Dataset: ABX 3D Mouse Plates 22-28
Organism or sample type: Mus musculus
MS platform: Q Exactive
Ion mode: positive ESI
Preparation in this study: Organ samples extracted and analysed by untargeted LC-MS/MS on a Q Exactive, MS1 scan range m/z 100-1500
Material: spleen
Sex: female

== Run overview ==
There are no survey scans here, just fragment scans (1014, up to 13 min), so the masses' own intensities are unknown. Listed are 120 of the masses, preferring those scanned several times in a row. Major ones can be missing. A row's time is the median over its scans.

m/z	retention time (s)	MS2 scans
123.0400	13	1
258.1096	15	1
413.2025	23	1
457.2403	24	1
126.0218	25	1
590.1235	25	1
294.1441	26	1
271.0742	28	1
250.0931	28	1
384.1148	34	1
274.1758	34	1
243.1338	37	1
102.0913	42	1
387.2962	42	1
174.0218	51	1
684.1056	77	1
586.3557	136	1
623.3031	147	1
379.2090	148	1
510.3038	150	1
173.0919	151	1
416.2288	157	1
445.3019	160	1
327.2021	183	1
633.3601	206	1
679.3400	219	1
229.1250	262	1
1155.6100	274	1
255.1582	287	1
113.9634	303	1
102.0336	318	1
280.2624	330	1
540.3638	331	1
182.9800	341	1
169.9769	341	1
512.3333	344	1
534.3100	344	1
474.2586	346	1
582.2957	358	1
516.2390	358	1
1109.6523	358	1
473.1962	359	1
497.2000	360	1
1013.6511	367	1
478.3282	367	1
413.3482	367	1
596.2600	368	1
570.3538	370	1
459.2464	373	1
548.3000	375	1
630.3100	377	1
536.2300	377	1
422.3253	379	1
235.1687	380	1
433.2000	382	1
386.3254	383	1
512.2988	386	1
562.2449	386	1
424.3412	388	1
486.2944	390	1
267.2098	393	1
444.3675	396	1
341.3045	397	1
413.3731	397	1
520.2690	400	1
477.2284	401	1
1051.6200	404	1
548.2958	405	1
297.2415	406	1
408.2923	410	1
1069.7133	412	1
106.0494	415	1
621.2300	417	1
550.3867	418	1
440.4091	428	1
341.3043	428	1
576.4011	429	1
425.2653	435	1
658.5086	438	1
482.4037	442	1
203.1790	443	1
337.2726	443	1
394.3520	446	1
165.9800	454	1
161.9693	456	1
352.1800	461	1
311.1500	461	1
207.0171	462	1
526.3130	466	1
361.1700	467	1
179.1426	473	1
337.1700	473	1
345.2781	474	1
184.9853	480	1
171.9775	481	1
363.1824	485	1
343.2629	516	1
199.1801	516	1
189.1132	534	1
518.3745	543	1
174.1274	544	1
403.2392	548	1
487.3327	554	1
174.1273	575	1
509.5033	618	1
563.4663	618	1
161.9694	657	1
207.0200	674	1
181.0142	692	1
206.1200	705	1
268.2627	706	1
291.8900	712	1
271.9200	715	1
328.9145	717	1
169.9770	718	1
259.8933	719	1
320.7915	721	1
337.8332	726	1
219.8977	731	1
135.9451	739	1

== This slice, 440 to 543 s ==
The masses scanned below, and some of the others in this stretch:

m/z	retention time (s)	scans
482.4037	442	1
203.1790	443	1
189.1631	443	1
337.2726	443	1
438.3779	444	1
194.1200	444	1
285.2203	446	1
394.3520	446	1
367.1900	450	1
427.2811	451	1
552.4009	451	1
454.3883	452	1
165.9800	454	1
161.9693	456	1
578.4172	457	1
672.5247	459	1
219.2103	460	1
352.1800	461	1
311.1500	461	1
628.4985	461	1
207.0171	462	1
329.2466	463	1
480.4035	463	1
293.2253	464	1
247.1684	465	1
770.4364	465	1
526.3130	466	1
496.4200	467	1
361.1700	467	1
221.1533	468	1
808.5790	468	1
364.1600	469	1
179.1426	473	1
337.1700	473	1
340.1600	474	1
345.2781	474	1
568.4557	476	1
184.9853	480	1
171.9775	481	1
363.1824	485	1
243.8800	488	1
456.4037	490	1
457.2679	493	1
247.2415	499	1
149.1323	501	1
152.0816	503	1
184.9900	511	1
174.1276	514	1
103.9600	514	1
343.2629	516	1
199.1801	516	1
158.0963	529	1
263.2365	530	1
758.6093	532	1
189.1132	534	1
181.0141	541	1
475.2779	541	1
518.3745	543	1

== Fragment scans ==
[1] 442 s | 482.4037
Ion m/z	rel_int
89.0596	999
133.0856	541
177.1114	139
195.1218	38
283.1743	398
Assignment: C25H56NO7+; most likely C25H52O7 as [M+NH4]+. No structure assigned. Class: Organooxygen compounds.
Structure candidates for C25H52O7 [M+NH4]+, most likely first:
- CCCCCCCCCCCCCOCCOCCOCCOCCOCCOCCO: 0.28
- CCCCCCCCCCCC(C)OCCOCCOCCOCCOCCOCCO (in silico): 0.06
- something else: 0.66
Peak formulas, by exact mass:
- m/z 283.1743 C12H27O7+

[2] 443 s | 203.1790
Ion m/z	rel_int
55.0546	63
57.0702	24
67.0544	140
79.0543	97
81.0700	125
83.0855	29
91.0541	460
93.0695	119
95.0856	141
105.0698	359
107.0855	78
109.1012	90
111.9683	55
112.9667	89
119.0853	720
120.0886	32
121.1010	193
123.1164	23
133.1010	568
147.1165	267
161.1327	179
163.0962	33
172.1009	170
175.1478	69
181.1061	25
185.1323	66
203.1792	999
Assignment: Ion formula C15H23+; adduct and structure open.
Peak formulas, by exact mass:
- m/z 55.0546 C4H7+
- m/z 67.0544 C5H7+
- m/z 79.0543 C6H7+
- m/z 81.0700 C6H9+
- m/z 91.0541 C7H7+
- m/z 93.0695 C7H9+
- m/z 95.0856 C7H11+
- m/z 105.0698 C8H9+ (C7H14 lost)
- m/z 107.0855 C8H11+ (C7H12 lost)
- m/z 109.1012 C8H13+ (C7H10 lost)
- m/z 119.0853 C9H11+ (C6H12 lost)
- m/z 121.1010 C9H13+ (C6H10 lost)
- m/z 133.1010 C10H13+ (C5H10 lost)
- m/z 147.1165 C11H15+ (C4H8 lost)
- m/z 161.1327 C12H17+ (C3H6 lost)
- m/z 175.1478 C13H19+ (C2H4 lost)
- m/z 203.1792 precursor

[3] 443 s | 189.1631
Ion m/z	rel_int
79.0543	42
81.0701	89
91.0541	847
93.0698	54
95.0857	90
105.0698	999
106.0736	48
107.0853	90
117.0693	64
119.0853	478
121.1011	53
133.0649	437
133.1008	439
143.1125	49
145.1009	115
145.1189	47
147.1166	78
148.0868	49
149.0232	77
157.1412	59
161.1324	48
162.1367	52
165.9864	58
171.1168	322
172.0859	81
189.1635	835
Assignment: Ion formula C14H21+; adduct and structure open.
Structure candidates for C14H22O [M+H-H2O]+, most likely first:
- 2,6-Di-tert-butylphenol, CC(C)(C)c1cccc(C(C)(C)C)c1O: 0.10
- 2,4-di-tert-Butylphenol, CC(C)(C)c1ccc(O)c(C(C)(C)C)c1: 0.05
- something else: 0.85
Peak formulas, by exact mass:
- m/z 79.0543 C6H7+
- m/z 81.0701 C6H9+
- m/z 91.0541 C7H7+ (C7H14 lost)
- m/z 93.0698 C7H9+ (C7H12 lost)
- m/z 95.0857 C7H11+ (C7H10 lost)
- m/z 105.0698 C8H9+ (C6H12 lost)
- m/z 107.0853 C8H11+ (C6H10 lost)
- m/z 117.0693 C9H9+ (C5H12 lost)
- m/z 119.0853 C9H11+ (C5H10 lost)
- m/z 121.1011 C9H13+ (C5H8 lost)
- m/z 133.1008 C10H13+ (C4H8 lost)
- m/z 145.1009 C11H13+ (C3H8 lost)
- m/z 147.1166 C11H15+ (C3H6 lost)
- m/z 161.1324 C12H17+ (C2H4 lost)
- m/z 189.1635 precursor

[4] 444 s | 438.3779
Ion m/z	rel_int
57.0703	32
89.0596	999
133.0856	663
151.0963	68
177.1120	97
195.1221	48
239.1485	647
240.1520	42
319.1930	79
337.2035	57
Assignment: C23H52NO6+; most likely C23H48O6 as [M+NH4]+. No structure assigned. Class: Organooxygen compounds.
Structure candidates for C23H48O6 [M+NH4]+, most likely first:
- 2-[2-[2-[2-(2-tridecoxyethoxy)ethoxy]ethoxy]ethoxy]ethanol, CCCCCCCCCCCCCOCCOCCOCCOCCOCCO: 0.14
- CCCCCCCCCCCC(C)OCCOCCOCCOCCOCCO (in silico): 0.09
- CCCCCCCC(CCCCC)OCCOCCOCCOCCOCCO: 0.03
- something else: 0.74
Peak formulas, by exact mass:
- m/z 151.0963 C6H15O4+
- m/z 195.1221 C8H19O5+
- m/z 239.1485 C10H23O6+

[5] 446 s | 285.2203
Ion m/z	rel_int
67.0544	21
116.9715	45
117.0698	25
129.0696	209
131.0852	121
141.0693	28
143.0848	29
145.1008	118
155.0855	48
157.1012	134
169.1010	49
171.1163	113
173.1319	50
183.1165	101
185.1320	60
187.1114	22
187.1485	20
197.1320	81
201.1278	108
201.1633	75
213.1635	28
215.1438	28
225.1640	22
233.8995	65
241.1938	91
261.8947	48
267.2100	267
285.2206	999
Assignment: Ion formula C20H29O+; adduct and structure open.
Peak formulas, by exact mass:
- m/z 67.0544 C5H7+
- m/z 117.0698 C9H9+
- m/z 129.0696 C10H9+
- m/z 131.0852 C10H11+
- m/z 141.0693 C11H9+
- m/z 143.0848 C11H11+
- m/z 145.1008 C11H13+
- m/z 155.0855 C12H11+
- m/z 157.1012 C12H13+
- m/z 169.1010 C13H13+
- m/z 171.1163 C13H15+
- m/z 173.1319 C13H17+
- m/z 183.1165 C14H15+
- m/z 185.1320 C14H17+
- m/z 187.1114 C13H15O+ (C7H14 lost)
- m/z 187.1485 C14H19+ (C6H10O lost)
- m/z 197.1320 C15H17+ (C5H12O lost)
- m/z 201.1278 C14H17O+ (C6H12 lost)
- m/z 201.1633 C15H21+ (C5H8O lost)
- m/z 213.1635 C16H21+ (C4H8O lost)
- m/z 225.1640 C17H21+ (C3H8O lost)
- m/z 241.1938 C18H25+ (C2H4O lost)
- m/z 267.2100 C20H27+ (H2O lost)
- m/z 285.2206 precursor

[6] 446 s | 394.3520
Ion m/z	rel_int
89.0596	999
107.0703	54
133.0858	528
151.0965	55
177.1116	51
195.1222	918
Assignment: C21H48NO5+; most likely C21H44O5 as [M+NH4]+. No structure assigned. Class: Organooxygen compounds.
Structure candidates for C21H44O5 [M+NH4]+, most likely first:
- 2-[2-[2-(2-tridecoxyethoxy)ethoxy]ethoxy]ethanol, CCCCCCCCCCCCCOCCOCCOCCOCCO: 0.13
- 2-[2-[2-(2-tridecan-7-yloxyethoxy)ethoxy]ethoxy]ethanol, CCCCCCC(CCCCCC)OCCOCCOCCOCCO: 0.06
- CCCCCCCCCCCC(C)OCCOCCOCCOCCO (in silico): 0.04
- something else: 0.77
Peak formulas, by exact mass:
- m/z 107.0703 C4H11O3+
- m/z 151.0965 C6H15O4+
- m/z 195.1222 C8H19O5+

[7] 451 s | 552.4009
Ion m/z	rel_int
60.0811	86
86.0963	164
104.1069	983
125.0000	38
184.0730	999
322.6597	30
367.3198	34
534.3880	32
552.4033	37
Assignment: [M+H]+ of LPC 20:0, C28H58NO7P (rule-based lipid annotation). The spectrum gives chain length, not branching or attachment site.
Peak formulas, by exact mass:
- m/z 60.0811 C3H10N+
- m/z 86.0963 C5H12N+
- m/z 104.1069 C5H14NO+
- m/z 184.0730 C5H15NO4P+
- m/z 552.4033 precursor

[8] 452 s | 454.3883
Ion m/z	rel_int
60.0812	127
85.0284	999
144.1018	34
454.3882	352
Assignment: Fragments are those of a acylcarnitine. Mass fits CAR 20:1, C27H51NO4, as [M+H]+.
Peak formulas, by exact mass:
- m/z 60.0812 C3H10N+
- m/z 85.0284 C4H5O2+
- m/z 454.3882 precursor

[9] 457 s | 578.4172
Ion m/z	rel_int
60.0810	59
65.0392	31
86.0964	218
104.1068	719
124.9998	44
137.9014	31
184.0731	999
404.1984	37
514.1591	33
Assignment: lysophosphatidylcholine; LPC 22:1; C30H60NO7P; [M+H]+.
Peak formulas, by exact mass:
- m/z 60.0810 C3H10N+
- m/z 86.0964 C5H12N+
- m/z 104.1068 C5H14NO+
- m/z 124.9998 C2H6O4P+
- m/z 184.0731 C5H15NO4P+

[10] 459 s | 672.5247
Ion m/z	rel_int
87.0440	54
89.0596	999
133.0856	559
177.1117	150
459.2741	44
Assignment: C34H74NO11+; most likely C34H70O11 as [M+NH4]+. No structure assigned. Class: Organooxygen compounds.
Structure candidates for C34H70O11 [M+NH4]+, most likely first:
- CCCCCCCCCCCCCCOCCOCCOCCOCCOCCOCCOCCOCCOCCOCCO: 0.28
- CCCCCCCCCCCCC(C)OCCOCCOCCOCCOCCOCCOCCOCCOCCOCCO (in silico): 0.05
- something else: 0.67
Peak formulas, by exact mass:
- m/z 87.0440 C4H7O2+
- m/z 89.0596 C4H9O2+
- m/z 133.0856 C6H13O3+
- m/z 177.1117 C8H17O4+

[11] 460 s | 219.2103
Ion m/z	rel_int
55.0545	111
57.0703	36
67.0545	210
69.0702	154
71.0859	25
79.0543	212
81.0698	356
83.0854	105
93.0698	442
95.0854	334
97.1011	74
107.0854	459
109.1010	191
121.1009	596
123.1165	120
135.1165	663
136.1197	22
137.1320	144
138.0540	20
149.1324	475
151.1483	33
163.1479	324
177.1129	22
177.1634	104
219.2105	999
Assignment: Ion formula C16H27+; adduct and structure open.
Peak formulas, by exact mass:
- m/z 55.0545 C4H7+
- m/z 57.0703 C4H9+
- m/z 67.0545 C5H7+
- m/z 69.0702 C5H9+
- m/z 79.0543 C6H7+
- m/z 81.0698 C6H9+
- m/z 83.0854 C6H11+
- m/z 93.0698 C7H9+
- m/z 95.0854 C7H11+
- m/z 97.1011 C7H13+
- m/z 107.0854 C8H11+
- m/z 109.1010 C8H13+
- m/z 121.1009 C9H13+ (C7H14 lost)
- m/z 123.1165 C9H15+ (C7H12 lost)
- m/z 135.1165 C10H15+ (C6H12 lost)
- m/z 137.1320 C10H17+ (C6H10 lost)
- m/z 149.1324 C11H17+ (C5H10 lost)
- m/z 151.1483 C11H19+ (C5H8 lost)
- m/z 163.1479 C12H19+ (C4H8 lost)
- m/z 177.1634 C13H21+ (C3H6 lost)
- m/z 219.2105 precursor

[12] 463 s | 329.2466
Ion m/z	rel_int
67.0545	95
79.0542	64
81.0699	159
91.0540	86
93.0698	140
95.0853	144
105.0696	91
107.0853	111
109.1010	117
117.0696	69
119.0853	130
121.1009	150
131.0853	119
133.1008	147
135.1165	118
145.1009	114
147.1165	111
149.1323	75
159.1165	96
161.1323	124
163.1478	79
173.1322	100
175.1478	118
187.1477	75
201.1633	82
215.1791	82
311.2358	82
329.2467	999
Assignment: Level 3: related to FA 22:5, with -H2 (-2.0157 Da). 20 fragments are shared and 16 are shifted. Likely C22H32O2, observed as [M+H]+. Likely change: two fewer hydrogens (one more ring or double bond). The formula is firmer than the structure.
Peak formulas, by exact mass:
- m/z 79.0542 C6H7+
- m/z 81.0699 C6H9+
- m/z 91.0540 C7H7+
- m/z 93.0698 C7H9+
- m/z 95.0853 C7H11+
- m/z 105.0696 C8H9+
- m/z 107.0853 C8H11+
- m/z 109.1010 C8H13+
- m/z 117.0696 C9H9+
- m/z 119.0853 C9H11+
- m/z 121.1009 C9H13+
- m/z 131.0853 C10H11+
- m/z 133.1008 C10H13+
- m/z 135.1165 C10H15+
- m/z 145.1009 C11H13+
- m/z 147.1165 C11H15+
- m/z 149.1323 C11H17+
- m/z 159.1165 C12H15+
- m/z 161.1323 C12H17+
- m/z 163.1478 C12H19+
- m/z 173.1322 C13H17+
- m/z 175.1478 C13H19+
- m/z 187.1477 C14H19+
- m/z 201.1633 C15H21+
- m/z 215.1791 C16H23+
- m/z 311.2358 C22H31O+ (H2O lost)
- m/z 329.2467 precursor

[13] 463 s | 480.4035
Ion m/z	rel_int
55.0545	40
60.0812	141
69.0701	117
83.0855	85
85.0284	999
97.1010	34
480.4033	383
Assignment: Ion formula C29H54NO4+; adduct and structure open. Class: Fatty Acyls.
Peak formulas, by exact mass:
- m/z 60.0812 C3H10N+
- m/z 69.0701 C5H9+
- m/z 83.0855 C6H11+
- m/z 85.0284 C4H5O2+
- m/z 480.4033 precursor

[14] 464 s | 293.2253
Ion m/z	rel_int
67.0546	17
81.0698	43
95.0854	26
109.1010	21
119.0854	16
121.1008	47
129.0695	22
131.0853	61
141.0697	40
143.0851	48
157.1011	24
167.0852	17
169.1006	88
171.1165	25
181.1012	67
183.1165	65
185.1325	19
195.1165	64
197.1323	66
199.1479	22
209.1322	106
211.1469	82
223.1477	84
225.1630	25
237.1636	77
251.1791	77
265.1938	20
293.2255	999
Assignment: Comes out with scan 12, and the two masses fit one molecule, C22H32O2, as [M+H]+ there and [M+H-2H2O]+ here. That would make the ion C22H29+.
Peak formulas, by exact mass:
- m/z 67.0546 C5H7+
- m/z 81.0698 C6H9+
- m/z 95.0854 C7H11+
- m/z 109.1010 C8H13+
- m/z 119.0854 C9H11+
- m/z 121.1008 C9H13+
- m/z 129.0695 C10H9+
- m/z 131.0853 C10H11+
- m/z 141.0697 C11H9+
- m/z 143.0851 C11H11+
- m/z 157.1011 C12H13+
- m/z 167.0852 C13H11+
- m/z 169.1006 C13H13+
- m/z 171.1165 C13H15+
- m/z 181.1012 C14H13+
- m/z 183.1165 C14H15+
- m/z 185.1325 C14H17+
- m/z 195.1165 C15H15+ (C7H14 lost)
- m/z 197.1323 C15H17+ (C7H12 lost)
- m/z 199.1479 C15H19+ (C7H10 lost)
- m/z 209.1322 C16H17+ (C6H12 lost)
- m/z 211.1469 C16H19+ (C6H10 lost)
- m/z 223.1477 C17H19+ (C5H10 lost)
- m/z 225.1630 C17H21+ (C5H8 lost)
- m/z 237.1636 C18H21+ (C4H8 lost)
- m/z 251.1791 C19H23+ (C3H6 lost)
- m/z 265.1938 C20H25+ (C2H4 lost)
- m/z 293.2255 precursor

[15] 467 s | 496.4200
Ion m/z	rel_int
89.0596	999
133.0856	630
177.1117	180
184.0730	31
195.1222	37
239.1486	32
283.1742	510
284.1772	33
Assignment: C26H58NO7+; most likely C26H54O7 as [M+NH4]+. No structure assigned. Class: Organooxygen compounds.
Peak formulas, by exact mass:
- m/z 283.1742 C12H27O7+

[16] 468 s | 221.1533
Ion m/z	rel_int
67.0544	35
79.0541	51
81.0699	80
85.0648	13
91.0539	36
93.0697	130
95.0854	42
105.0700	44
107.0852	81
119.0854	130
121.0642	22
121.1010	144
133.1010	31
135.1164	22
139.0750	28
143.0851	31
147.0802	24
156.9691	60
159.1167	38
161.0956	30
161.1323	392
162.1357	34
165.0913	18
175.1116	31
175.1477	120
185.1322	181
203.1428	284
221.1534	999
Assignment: Ion formula C14H21O2+; adduct and structure open.
Peak formulas, by exact mass:
- m/z 67.0544 C5H7+
- m/z 79.0541 C6H7+
- m/z 81.0699 C6H9+
- m/z 91.0539 C7H7+
- m/z 93.0697 C7H9+
- m/z 95.0854 C7H11+
- m/z 105.0700 C8H9+
- m/z 107.0852 C8H11+
- m/z 119.0854 C9H11+
- m/z 121.0642 C8H9O+
- m/z 121.1010 C9H13+
- m/z 133.1010 C10H13+ (C4H8O2 lost)
- m/z 135.1164 C10H15+ (C4H6O2 lost)
- m/z 139.0750 C8H11O2+ (C6H10 lost)
- m/z 143.0851 C11H11+
- m/z 147.0802 C10H11O+ (C4H10O lost)
- m/z 159.1167 C12H15+ (C2H6O2 lost)
- m/z 161.0956 C11H13O+ (C3H8O lost)
- m/z 161.1323 C12H17+ (C2H4O2 lost)
- m/z 165.0913 C10H13O2+ (C4H8 lost)
- m/z 175.1116 C12H15O+ (C2H6O lost)
- m/z 175.1477 C13H19+ (CH2O2 lost)
- m/z 185.1322 C14H17+ (2 H2O lost)
- m/z 203.1428 C14H19O+ (H2O lost)
- m/z 221.1534 precursor

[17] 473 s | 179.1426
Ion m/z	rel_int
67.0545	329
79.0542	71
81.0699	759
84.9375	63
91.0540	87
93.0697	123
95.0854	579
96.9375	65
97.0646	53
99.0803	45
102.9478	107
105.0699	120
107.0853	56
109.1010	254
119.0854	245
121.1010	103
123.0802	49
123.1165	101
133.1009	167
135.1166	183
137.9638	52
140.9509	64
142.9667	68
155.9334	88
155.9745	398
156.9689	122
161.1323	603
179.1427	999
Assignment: Ion formula C12H19O+; adduct and structure open.
Peak formulas, by exact mass:
- m/z 67.0545 C5H7+
- m/z 79.0542 C6H7+
- m/z 81.0699 C6H9+ (C6H10O lost)
- m/z 91.0540 C7H7+ (C5H12O lost)
- m/z 93.0697 C7H9+ (C5H10O lost)
- m/z 95.0854 C7H11+ (C5H8O lost)
- m/z 97.0646 C6H9O+ (C6H10 lost)
- m/z 99.0803 C6H11O+ (C6H8 lost)
- m/z 105.0699 C8H9+ (C4H10O lost)
- m/z 107.0853 C8H11+ (C4H8O lost)
- m/z 109.1010 C8H13+ (C4H6O lost)
- m/z 119.0854 C9H11+ (C3H8O lost)
- m/z 121.1010 C9H13+ (C3H6O lost)
- m/z 123.0802 C8H11O+ (C4H8 lost)
- m/z 123.1165 C9H15+ (C3H4O lost)
- m/z 133.1009 C10H13+ (C2H6O lost)
- m/z 135.1166 C10H15+ (C2H4O lost)
- m/z 161.1323 C12H17+ (H2O lost)
- m/z 179.1427 precursor

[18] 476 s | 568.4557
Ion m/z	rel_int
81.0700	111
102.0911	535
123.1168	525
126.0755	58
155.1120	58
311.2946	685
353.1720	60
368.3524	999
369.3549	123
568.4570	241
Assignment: Ion formula C33H62NO6+; adduct and structure open. Class: Fatty Acyls.
Peak formulas, by exact mass:
- m/z 81.0700 C6H9+
- m/z 102.0911 C5H12NO+
- m/z 123.1168 C9H15+
- m/z 311.2946 C20H39O2+
- m/z 368.3524 C23H46NO2+
- m/z 568.4570 precursor

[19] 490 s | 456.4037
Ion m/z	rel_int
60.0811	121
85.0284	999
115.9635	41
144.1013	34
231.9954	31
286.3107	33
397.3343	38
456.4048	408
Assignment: Ion formula C27H54NO4+; adduct and structure open. Class: Fatty Acyls.
Peak formulas, by exact mass:
- m/z 60.0811 C3H10N+
- m/z 85.0284 C4H5O2+
- m/z 456.4048 precursor

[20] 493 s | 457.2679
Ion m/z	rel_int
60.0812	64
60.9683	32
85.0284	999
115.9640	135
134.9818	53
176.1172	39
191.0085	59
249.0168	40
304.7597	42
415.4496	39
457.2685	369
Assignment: Tentative composition C22H43NaO6P+.
Structure candidates for C22H43O6P [M+Na]+, most likely first:
- CCCCCCCCCCCCCCCCCC(=O)OCC1COP(=O)(OC)O1 (in silico): 0.10
- something else: 0.90
Peak formulas, by exact mass:
- m/z 85.0284 C4H5O2+
- m/z 134.9818 CH5NaO4P+
- m/z 191.0085 C4H9NaO5P+
- m/z 457.2685 precursor

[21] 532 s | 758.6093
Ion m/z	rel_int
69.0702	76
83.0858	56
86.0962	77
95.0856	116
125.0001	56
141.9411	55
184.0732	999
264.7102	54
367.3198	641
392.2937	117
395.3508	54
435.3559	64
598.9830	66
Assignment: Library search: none. No formula scored well. By mass alone: 95.0856 C7H11+, 86.0962 C5H12N+, 83.0858 C6H11+, 69.0702 C5H9+.

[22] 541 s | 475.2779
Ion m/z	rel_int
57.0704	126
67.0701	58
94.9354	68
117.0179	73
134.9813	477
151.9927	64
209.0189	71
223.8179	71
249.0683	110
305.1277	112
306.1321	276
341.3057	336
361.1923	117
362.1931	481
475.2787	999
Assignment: Ion formula C22H45NaO7P+; adduct and structure open.

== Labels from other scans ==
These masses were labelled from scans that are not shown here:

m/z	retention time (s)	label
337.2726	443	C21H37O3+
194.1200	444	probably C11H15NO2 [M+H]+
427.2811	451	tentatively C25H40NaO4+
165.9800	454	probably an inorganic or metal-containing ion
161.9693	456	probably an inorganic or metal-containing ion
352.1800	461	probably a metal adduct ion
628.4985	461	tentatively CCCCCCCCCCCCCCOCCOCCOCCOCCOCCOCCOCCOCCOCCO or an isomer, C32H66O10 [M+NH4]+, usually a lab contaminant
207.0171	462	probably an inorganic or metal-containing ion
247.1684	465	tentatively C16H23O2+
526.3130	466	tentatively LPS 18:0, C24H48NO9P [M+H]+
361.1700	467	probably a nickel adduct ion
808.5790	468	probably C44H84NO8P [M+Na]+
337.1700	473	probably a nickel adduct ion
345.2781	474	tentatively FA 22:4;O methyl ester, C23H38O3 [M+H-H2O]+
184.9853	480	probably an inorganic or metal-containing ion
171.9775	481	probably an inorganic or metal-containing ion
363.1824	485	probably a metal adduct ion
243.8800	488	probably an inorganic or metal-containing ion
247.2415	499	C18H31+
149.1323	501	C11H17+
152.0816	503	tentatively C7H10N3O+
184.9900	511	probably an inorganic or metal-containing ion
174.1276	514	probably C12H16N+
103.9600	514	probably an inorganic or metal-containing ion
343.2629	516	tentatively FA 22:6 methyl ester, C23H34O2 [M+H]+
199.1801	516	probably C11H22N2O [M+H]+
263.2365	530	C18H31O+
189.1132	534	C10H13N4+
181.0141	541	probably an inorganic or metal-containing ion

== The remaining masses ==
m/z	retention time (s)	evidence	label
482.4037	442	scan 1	probably C25H52O7 [M+NH4]+
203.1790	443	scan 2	C15H23+
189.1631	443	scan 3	C14H21+
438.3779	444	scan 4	probably C23H48O6 [M+NH4]+
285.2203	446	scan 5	C20H29O+
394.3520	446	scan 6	probably C21H44O5 [M+NH4]+
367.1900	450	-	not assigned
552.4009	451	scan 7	LPC 20:0, C28H58NO7P [M+H]+
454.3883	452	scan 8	CAR 20:1, C27H51NO4 [M+H]+
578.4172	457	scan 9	LPC 22:1, C30H60NO7P [M+H]+
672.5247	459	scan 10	probably C34H70O11 [M+NH4]+, in a PEG-type series, so probably a contaminant
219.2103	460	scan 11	C16H27+
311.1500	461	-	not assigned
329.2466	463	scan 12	probably C22H32O2 [M+H]+
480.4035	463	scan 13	C29H54NO4+
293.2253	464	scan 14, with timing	probably [M+H-2H2O]+ of the molecule that gives 329.2466 (C22H32O2)
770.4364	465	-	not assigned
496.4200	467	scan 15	probably C26H54O7 [M+NH4]+, in a PEG-type series, so probably a contaminant
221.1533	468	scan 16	C14H21O2+
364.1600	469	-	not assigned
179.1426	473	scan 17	C12H19O+
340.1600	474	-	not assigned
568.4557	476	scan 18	C33H62NO6+
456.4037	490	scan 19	C27H54NO4+
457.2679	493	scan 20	tentatively C22H43NaO6P+
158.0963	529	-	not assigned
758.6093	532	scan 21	not assigned
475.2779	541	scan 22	probably C22H45NaO7P+
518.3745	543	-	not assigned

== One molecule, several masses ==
- At 463 s, 2 masses probably come from one molecule, C22H32O2: 329.2466 [M+H]+ and 293.2253 [M+H-2H2O]+.